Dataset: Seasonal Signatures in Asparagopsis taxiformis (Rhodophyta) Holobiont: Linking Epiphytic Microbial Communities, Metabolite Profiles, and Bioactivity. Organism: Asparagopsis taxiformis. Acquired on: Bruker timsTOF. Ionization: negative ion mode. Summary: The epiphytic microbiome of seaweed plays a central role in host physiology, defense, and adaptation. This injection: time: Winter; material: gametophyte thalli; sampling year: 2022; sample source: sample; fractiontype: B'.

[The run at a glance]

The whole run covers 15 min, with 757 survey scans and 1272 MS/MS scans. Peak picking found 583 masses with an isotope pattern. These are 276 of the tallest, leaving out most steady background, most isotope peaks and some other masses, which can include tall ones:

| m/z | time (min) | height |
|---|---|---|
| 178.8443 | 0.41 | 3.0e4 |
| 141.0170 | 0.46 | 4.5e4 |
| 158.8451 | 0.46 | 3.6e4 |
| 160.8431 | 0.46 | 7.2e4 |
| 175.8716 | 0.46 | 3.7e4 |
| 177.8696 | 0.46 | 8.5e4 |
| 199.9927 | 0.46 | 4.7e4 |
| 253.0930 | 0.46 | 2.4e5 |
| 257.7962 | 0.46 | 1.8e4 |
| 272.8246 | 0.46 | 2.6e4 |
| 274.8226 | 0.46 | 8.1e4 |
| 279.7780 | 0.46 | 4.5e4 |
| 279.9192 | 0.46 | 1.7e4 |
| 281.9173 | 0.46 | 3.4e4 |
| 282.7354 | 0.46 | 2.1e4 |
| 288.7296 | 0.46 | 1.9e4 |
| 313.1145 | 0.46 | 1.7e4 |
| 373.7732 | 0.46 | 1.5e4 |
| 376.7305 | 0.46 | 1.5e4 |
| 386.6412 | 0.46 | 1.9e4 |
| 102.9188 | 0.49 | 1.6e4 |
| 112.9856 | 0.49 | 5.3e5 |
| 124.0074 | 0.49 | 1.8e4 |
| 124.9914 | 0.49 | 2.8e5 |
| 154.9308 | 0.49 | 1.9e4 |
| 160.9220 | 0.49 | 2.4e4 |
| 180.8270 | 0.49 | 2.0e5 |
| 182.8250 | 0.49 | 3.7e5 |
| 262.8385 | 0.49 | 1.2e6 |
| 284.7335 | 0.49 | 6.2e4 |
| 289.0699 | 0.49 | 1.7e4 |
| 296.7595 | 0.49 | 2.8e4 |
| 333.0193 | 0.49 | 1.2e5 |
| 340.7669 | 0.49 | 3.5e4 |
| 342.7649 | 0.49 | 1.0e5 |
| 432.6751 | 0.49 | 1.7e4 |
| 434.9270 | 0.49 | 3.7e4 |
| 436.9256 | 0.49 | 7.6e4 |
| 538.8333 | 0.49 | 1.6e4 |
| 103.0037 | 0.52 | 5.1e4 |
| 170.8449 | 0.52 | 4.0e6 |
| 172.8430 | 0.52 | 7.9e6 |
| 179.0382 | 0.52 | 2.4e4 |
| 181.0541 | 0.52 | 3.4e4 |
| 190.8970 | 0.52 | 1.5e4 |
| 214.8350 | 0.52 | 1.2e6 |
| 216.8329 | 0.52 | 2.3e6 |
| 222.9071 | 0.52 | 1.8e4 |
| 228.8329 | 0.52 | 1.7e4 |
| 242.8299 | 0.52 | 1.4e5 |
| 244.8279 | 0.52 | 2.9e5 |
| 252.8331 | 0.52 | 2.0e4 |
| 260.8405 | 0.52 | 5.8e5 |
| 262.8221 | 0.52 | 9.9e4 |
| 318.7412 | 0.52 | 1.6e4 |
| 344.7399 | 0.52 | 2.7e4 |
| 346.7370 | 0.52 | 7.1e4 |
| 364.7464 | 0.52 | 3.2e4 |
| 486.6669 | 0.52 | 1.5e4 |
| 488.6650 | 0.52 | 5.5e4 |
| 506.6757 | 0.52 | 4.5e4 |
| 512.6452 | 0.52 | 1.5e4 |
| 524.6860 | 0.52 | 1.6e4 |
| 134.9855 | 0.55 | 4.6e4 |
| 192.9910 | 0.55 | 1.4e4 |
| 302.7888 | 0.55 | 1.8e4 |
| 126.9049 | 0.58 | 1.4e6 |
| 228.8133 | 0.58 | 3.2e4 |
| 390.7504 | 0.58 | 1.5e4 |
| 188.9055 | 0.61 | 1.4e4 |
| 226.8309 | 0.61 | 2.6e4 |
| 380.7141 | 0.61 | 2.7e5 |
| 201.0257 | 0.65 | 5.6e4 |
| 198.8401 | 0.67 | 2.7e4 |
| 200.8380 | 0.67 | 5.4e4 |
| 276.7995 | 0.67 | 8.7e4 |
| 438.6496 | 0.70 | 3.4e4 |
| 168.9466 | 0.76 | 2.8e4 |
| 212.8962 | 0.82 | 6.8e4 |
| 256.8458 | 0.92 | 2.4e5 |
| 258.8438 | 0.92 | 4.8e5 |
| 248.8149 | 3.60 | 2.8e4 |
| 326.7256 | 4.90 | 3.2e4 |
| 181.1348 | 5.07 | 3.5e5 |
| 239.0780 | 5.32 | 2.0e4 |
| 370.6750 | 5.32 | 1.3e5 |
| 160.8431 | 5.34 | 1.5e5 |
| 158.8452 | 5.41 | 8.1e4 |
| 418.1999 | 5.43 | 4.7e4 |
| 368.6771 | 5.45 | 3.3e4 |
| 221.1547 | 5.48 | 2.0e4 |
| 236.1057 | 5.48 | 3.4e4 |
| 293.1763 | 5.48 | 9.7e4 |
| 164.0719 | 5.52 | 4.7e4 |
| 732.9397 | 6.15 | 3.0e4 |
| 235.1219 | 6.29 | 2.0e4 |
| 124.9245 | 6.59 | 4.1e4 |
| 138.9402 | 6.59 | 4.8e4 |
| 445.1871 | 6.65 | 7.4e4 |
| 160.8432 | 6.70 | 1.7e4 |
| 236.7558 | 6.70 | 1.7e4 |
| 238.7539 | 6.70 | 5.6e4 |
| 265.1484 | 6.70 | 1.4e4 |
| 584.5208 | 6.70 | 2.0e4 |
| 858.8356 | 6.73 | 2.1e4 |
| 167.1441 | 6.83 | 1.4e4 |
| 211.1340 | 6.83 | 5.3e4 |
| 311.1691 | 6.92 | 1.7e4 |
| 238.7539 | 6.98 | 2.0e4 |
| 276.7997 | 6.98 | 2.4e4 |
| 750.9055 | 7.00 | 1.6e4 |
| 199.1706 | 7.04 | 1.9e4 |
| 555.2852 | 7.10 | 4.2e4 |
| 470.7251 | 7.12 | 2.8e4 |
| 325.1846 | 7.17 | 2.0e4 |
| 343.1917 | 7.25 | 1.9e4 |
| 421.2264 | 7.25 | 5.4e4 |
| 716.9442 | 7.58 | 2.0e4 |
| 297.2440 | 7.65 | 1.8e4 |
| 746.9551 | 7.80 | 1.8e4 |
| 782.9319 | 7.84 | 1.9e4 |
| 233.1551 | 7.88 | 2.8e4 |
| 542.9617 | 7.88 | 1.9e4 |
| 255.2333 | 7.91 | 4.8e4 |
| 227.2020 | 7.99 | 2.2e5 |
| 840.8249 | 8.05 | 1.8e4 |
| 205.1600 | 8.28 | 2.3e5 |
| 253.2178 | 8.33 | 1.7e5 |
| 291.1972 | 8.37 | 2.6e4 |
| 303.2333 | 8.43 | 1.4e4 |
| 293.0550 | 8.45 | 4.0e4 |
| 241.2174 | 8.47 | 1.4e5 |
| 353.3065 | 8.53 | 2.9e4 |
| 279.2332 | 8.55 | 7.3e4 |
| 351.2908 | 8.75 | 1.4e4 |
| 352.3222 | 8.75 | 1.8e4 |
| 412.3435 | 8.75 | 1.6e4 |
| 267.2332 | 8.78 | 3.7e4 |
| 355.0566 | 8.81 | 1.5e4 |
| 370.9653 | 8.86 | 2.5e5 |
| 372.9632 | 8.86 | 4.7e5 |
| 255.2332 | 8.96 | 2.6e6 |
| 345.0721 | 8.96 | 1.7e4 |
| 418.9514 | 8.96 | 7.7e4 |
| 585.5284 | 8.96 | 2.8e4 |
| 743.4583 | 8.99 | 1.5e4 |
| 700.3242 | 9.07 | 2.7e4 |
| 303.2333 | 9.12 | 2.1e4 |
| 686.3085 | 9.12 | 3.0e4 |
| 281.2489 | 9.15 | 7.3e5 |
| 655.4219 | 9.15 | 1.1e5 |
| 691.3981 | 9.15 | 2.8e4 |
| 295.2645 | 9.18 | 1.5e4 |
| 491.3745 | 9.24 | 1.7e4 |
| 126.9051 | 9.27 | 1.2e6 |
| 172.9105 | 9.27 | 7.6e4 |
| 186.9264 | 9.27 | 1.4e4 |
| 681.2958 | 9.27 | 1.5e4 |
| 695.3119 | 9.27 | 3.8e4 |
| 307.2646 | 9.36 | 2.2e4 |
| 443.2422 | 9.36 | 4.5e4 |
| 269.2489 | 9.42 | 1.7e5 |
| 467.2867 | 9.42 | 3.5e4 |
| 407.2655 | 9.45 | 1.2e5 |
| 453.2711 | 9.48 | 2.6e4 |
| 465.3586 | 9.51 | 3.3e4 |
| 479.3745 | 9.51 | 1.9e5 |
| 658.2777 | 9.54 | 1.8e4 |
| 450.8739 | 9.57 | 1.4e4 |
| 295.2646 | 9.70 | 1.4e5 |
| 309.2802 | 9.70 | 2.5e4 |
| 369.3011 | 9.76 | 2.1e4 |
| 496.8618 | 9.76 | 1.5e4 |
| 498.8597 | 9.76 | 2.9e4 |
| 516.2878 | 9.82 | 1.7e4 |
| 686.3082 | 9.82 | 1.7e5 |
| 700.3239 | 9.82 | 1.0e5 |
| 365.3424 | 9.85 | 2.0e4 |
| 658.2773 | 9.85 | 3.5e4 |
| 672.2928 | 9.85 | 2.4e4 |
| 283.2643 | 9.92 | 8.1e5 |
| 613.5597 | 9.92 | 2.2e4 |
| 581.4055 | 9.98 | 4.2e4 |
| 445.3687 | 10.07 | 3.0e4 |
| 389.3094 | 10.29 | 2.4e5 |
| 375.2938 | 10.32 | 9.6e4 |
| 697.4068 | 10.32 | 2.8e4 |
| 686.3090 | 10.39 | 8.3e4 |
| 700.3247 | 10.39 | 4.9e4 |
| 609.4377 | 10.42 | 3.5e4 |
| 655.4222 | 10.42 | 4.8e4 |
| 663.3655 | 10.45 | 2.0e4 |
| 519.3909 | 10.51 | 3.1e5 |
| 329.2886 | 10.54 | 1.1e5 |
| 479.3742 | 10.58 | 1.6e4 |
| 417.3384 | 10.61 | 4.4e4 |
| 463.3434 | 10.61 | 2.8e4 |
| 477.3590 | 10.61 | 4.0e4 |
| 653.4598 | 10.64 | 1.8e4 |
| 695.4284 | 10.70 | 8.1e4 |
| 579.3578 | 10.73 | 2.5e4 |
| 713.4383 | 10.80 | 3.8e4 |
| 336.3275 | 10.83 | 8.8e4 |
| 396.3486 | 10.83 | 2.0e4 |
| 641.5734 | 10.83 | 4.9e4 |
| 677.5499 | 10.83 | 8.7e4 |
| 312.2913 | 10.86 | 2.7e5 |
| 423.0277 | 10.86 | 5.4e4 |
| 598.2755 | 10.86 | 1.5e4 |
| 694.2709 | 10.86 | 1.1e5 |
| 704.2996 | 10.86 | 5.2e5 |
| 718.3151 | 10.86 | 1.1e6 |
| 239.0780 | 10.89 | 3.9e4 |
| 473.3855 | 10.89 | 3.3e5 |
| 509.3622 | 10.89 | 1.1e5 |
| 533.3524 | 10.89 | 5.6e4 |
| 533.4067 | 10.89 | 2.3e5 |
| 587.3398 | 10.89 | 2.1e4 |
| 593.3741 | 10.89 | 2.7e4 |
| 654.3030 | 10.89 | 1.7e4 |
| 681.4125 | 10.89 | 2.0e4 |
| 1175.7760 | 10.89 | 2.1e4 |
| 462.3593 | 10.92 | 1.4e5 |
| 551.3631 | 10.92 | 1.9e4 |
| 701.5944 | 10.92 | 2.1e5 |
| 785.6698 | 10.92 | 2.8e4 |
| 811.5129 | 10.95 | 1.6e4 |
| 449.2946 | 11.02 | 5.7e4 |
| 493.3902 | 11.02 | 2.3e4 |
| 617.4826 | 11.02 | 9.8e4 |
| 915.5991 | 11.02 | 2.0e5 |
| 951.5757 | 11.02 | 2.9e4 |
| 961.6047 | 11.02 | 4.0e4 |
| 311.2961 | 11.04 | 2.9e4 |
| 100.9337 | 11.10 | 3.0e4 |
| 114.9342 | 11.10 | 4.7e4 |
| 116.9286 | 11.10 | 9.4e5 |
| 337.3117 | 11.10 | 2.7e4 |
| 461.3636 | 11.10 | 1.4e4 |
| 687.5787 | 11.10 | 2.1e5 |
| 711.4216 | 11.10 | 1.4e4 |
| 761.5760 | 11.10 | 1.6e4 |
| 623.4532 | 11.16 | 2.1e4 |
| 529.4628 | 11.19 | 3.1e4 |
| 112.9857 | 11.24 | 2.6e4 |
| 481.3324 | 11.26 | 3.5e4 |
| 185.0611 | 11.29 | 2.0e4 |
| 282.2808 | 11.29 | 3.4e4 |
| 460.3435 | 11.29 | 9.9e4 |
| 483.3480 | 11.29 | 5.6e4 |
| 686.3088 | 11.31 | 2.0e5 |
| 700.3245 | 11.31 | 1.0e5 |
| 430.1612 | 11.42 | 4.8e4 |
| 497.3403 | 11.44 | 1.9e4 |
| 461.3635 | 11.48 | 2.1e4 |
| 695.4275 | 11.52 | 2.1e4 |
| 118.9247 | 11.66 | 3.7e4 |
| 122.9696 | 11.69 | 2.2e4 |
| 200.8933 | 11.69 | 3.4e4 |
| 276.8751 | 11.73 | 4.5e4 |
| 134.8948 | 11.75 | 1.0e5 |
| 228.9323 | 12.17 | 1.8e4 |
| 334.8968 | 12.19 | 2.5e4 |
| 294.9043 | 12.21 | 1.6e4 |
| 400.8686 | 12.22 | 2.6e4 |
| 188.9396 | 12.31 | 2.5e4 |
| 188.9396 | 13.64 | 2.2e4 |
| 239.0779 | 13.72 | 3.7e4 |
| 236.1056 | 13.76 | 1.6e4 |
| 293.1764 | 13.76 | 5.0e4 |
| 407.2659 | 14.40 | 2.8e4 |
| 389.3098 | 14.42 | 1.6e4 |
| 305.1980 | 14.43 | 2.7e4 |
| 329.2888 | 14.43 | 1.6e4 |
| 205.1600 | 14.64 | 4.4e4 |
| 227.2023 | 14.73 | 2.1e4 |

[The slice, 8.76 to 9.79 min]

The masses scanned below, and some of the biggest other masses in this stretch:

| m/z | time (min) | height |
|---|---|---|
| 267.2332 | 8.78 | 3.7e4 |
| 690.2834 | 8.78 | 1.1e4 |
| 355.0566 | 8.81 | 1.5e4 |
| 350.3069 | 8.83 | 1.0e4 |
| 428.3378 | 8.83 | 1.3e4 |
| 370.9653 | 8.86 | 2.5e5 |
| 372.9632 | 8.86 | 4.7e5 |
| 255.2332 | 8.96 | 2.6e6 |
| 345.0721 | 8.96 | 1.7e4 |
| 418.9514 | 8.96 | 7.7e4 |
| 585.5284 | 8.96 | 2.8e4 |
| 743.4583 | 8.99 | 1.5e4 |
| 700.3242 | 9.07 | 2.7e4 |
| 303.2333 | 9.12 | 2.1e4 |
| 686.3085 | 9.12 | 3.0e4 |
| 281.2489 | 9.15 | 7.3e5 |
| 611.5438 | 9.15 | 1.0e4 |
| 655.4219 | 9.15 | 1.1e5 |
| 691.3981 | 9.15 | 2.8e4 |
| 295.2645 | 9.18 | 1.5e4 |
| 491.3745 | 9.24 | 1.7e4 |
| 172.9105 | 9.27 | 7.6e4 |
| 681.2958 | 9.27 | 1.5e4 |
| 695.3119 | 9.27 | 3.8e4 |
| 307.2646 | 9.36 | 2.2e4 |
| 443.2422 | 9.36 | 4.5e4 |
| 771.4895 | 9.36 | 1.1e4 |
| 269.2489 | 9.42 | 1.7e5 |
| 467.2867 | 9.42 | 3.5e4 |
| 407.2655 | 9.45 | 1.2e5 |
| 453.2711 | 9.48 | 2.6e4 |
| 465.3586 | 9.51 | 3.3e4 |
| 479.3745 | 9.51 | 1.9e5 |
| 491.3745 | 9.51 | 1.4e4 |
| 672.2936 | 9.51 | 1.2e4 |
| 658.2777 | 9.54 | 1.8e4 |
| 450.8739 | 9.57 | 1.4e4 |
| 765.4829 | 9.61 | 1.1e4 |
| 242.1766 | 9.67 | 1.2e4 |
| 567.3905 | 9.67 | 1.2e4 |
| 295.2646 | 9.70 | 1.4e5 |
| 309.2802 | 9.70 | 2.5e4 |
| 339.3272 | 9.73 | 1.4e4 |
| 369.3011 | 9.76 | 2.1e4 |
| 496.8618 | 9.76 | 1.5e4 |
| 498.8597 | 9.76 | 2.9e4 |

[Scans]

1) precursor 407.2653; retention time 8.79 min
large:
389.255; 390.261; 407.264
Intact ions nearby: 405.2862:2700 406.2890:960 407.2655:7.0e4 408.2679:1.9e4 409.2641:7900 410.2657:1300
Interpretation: Ion formula probably C20H39O8-. This scan alone may not settle the call. Estimated probability 0.82.
Peak formulas, by exact mass:
- 389.255 = C20H37O7- loss of H2O
- 407.264 = precursor

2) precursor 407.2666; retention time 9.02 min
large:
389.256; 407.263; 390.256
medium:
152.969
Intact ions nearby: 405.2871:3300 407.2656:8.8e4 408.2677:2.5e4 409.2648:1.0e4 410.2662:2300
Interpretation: Ion formula C20H39O8-; adduct and structure open. This scan alone may not settle the call. Estimated probability 0.91.
Peak formulas, by exact mass:
- 389.256 = C20H37O7- loss of H2O
- 407.263 = precursor

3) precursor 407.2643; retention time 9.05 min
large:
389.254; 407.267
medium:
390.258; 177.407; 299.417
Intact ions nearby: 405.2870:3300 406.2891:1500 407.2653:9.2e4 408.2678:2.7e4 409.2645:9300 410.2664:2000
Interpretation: Ion formula C20H39O8-; adduct and structure open. This scan alone may not settle the call. Estimated probability 0.91.
Peak formulas, by exact mass:
- 389.254 = C20H37O7- loss of H2O
- 407.267 = precursor

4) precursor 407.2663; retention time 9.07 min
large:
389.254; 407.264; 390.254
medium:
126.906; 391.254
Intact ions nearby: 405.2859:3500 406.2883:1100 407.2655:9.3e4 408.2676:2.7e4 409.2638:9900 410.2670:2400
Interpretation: Ion formula C20H39O8-; adduct and structure open. This scan alone may not settle the call. Estimated probability 0.91.
Peak formulas, by exact mass:
- 389.254 = C20H37O7- loss of H2O
- 407.264 = precursor

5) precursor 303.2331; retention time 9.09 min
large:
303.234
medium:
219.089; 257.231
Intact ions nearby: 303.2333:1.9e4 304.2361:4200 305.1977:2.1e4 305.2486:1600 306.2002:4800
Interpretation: Ion formula probably C20H31O2-. This scan alone may not settle the call.

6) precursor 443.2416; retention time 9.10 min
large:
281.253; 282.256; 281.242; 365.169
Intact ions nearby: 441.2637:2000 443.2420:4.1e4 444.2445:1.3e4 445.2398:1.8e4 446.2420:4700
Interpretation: This mass peaks at the same time as that of scan 1, and the two masses fit one molecule, C20H40O8, as [M-H]- there and [M+Cl]- here. So this ion is probably C20H40ClO8-.

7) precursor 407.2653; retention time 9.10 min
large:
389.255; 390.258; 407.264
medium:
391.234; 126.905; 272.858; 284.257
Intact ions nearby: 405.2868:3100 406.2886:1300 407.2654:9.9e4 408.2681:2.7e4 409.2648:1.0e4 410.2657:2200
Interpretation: Ion formula C20H39O8-; adduct and structure open. This scan alone may not settle the call. Estimated probability 0.91.
Peak formulas, by exact mass:
- 389.255 = C20H37O7- loss of H2O
- 391.234 = C19H35O8- loss of CH4
- 407.264 = precursor

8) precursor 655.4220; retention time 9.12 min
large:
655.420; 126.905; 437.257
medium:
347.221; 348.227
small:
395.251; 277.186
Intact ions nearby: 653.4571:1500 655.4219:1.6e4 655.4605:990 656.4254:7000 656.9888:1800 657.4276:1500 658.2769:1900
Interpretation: Ion formula C39H59O8-; adduct and structure open. This scan alone may not settle the call.

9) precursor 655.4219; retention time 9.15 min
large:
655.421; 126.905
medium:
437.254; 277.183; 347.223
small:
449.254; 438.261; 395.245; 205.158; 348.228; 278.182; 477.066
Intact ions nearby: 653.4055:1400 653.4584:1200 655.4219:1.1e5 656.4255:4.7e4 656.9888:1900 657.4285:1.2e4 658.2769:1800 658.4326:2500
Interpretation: Ion C39H59O8-, likely [M-H]- of C39H60O8; structure open.

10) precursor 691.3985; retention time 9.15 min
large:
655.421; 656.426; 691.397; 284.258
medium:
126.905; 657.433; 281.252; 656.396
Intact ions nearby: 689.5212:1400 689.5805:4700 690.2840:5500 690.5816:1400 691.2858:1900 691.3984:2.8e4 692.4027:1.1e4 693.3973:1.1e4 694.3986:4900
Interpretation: Comes out with scan 9, and together they fit one molecule, C39H60O8, as [M-H]- there and [M+Cl]- here. That would make the ion C39H60ClO8-.

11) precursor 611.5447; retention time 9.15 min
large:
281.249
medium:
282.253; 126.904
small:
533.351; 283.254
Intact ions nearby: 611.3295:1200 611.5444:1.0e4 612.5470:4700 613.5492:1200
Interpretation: Formula candidates: C38H75O3S- 0.11. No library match.

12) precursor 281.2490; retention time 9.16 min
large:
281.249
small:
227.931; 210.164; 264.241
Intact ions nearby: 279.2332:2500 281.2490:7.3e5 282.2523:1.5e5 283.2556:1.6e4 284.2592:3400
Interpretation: Ion formula C18H33O2-; adduct and structure open. This scan alone may not settle the call.

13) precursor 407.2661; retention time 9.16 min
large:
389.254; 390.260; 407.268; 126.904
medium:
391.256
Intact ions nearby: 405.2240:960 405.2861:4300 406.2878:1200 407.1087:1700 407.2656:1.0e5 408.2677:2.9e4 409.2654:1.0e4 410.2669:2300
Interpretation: Ion formula C20H39O8-; adduct and structure open. This scan alone may not settle the call. Estimated probability 0.91.
Peak formulas, by exact mass:
- 389.254 = C20H37O7- loss of H2O
- 407.268 = precursor

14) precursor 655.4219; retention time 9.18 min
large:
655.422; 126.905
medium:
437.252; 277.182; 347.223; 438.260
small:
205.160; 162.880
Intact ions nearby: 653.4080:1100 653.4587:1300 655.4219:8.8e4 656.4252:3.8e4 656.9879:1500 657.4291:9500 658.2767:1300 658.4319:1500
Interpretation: Ion formula probably C39H59O8-. This scan alone may not settle the call.

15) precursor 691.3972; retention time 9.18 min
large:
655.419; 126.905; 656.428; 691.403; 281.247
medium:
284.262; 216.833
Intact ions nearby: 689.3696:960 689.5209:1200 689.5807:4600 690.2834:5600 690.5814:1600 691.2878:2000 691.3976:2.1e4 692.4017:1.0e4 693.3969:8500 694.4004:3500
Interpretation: Comes out with scan 9, and together they fit one molecule, C39H60O8, as [M-H]- there and [M+Cl]- here. That would make the ion C39H60ClO8-.

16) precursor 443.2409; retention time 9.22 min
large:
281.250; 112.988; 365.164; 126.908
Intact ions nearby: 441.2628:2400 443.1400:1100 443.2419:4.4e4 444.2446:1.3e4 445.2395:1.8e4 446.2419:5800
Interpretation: This mass peaks at the same time as that of scan 1, and the two masses fit one molecule, C20H40O8, as [M-H]- there and [M+Cl]- here. So this ion is probably C20H40ClO8-.

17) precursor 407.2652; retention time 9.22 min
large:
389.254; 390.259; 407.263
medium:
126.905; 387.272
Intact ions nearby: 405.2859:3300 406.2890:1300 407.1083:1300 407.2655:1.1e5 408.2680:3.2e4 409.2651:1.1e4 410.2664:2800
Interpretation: Ion formula C20H39O8-; adduct and structure open. This scan alone may not settle the call. Estimated probability 0.91.
Peak formulas, by exact mass:
- 389.254 = C20H37O7- loss of H2O
- 407.263 = precursor

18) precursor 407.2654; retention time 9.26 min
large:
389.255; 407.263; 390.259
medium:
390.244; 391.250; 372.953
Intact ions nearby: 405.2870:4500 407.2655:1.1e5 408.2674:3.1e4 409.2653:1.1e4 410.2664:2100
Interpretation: Ion formula C20H39O8-; adduct and structure open. This scan alone may not settle the call. Estimated probability 0.91.
Peak formulas, by exact mass:
- 389.255 = C20H37O7- loss of H2O
- 407.263 = precursor

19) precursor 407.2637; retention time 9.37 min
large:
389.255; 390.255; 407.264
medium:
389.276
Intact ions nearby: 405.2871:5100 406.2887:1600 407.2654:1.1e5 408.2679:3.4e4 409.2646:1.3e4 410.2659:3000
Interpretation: Ion formula probably C24H39O3S-. This scan alone may not settle the call.

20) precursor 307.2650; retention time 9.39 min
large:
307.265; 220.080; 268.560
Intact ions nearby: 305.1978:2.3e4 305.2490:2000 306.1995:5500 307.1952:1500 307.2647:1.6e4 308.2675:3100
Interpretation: Ion formula probably C20H35O2-. This scan alone may not settle the call.

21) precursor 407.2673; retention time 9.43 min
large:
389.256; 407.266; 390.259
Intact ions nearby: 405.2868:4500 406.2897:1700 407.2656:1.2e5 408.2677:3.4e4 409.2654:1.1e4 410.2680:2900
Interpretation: Ion formula probably C20H39O8-. This scan alone may not settle the call. Estimated probability 0.79.
Peak formulas, by exact mass:
- 389.256 = C20H37O7- loss of H2O
- 407.266 = precursor

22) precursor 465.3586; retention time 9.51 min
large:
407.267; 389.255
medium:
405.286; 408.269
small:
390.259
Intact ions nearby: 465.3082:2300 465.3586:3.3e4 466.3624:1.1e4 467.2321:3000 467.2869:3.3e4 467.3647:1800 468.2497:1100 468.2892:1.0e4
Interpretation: Ion formula probably C28H49O5-. This ion alone may not settle the call. Some main peaks are unassigned, so the spectrum may be mixed.

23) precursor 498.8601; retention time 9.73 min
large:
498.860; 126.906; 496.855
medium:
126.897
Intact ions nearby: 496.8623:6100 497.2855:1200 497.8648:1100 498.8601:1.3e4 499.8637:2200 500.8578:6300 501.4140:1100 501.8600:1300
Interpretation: Reads as inorganic or metal-containing ion. This scan alone may not settle the call. Estimated probability 0.78.

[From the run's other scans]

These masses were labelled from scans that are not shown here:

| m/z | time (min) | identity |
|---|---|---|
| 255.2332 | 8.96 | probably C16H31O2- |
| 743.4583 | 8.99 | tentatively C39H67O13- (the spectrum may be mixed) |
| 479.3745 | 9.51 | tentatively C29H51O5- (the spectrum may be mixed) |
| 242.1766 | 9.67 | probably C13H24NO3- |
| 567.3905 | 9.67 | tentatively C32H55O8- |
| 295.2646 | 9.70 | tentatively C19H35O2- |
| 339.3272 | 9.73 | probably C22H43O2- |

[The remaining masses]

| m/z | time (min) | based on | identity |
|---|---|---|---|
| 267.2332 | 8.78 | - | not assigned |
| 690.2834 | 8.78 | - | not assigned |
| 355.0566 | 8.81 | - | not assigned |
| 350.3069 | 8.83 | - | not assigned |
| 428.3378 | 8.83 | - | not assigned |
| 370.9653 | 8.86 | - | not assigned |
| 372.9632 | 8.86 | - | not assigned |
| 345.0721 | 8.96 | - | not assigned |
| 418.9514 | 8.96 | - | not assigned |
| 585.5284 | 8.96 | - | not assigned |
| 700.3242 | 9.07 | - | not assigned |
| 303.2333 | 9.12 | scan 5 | tentatively C20H31O2- |
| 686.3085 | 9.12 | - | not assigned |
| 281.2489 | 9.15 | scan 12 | probably C18H33O2- |
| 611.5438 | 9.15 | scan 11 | not assigned |
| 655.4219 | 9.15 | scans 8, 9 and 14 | probably C39H60O8 [M-H]- |
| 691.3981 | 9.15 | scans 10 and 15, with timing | probably [M+Cl]- of the molecule that gives 655.4219 (C39H60O8) |
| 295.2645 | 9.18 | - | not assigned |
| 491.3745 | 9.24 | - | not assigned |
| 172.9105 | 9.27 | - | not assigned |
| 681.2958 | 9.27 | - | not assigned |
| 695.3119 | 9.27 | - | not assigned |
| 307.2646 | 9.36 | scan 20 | tentatively C20H35O2- |
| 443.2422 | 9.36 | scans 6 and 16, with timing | probably [M+Cl]- of the molecule that gives 407.2655 (tentatively C20H40O8) |
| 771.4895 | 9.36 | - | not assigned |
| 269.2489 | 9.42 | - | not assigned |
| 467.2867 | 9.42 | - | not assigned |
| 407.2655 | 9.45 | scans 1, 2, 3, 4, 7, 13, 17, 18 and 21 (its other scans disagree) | tentatively C20H39O8-, which with 453.2711 and 443.2422 fits [M-H]- of C20H40O8 |
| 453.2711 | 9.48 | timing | probably [M+HCOO]- of the molecule that gives 407.2655 (tentatively C20H40O8) |
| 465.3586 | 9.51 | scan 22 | tentatively C28H49O5- (the spectrum may be mixed) |
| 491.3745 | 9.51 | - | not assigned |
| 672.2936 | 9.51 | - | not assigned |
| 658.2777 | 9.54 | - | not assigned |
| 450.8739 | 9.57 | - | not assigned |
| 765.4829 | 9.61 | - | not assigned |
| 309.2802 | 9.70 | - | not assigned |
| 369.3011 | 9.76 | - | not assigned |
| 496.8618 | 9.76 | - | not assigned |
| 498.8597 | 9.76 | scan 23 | probably an inorganic or metal-containing ion |

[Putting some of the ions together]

- At 9.15 min, 2 masses probably come from one molecule, C39H60O8: 655.4219 [M-H]- and 691.3981 [M+Cl]-.
- At 9.45 min, 3 masses probably come from one molecule, C20H40O8: 407.2655 [M-H]-, 453.2711 [M+HCOO]- and 443.2422 [M+Cl]-.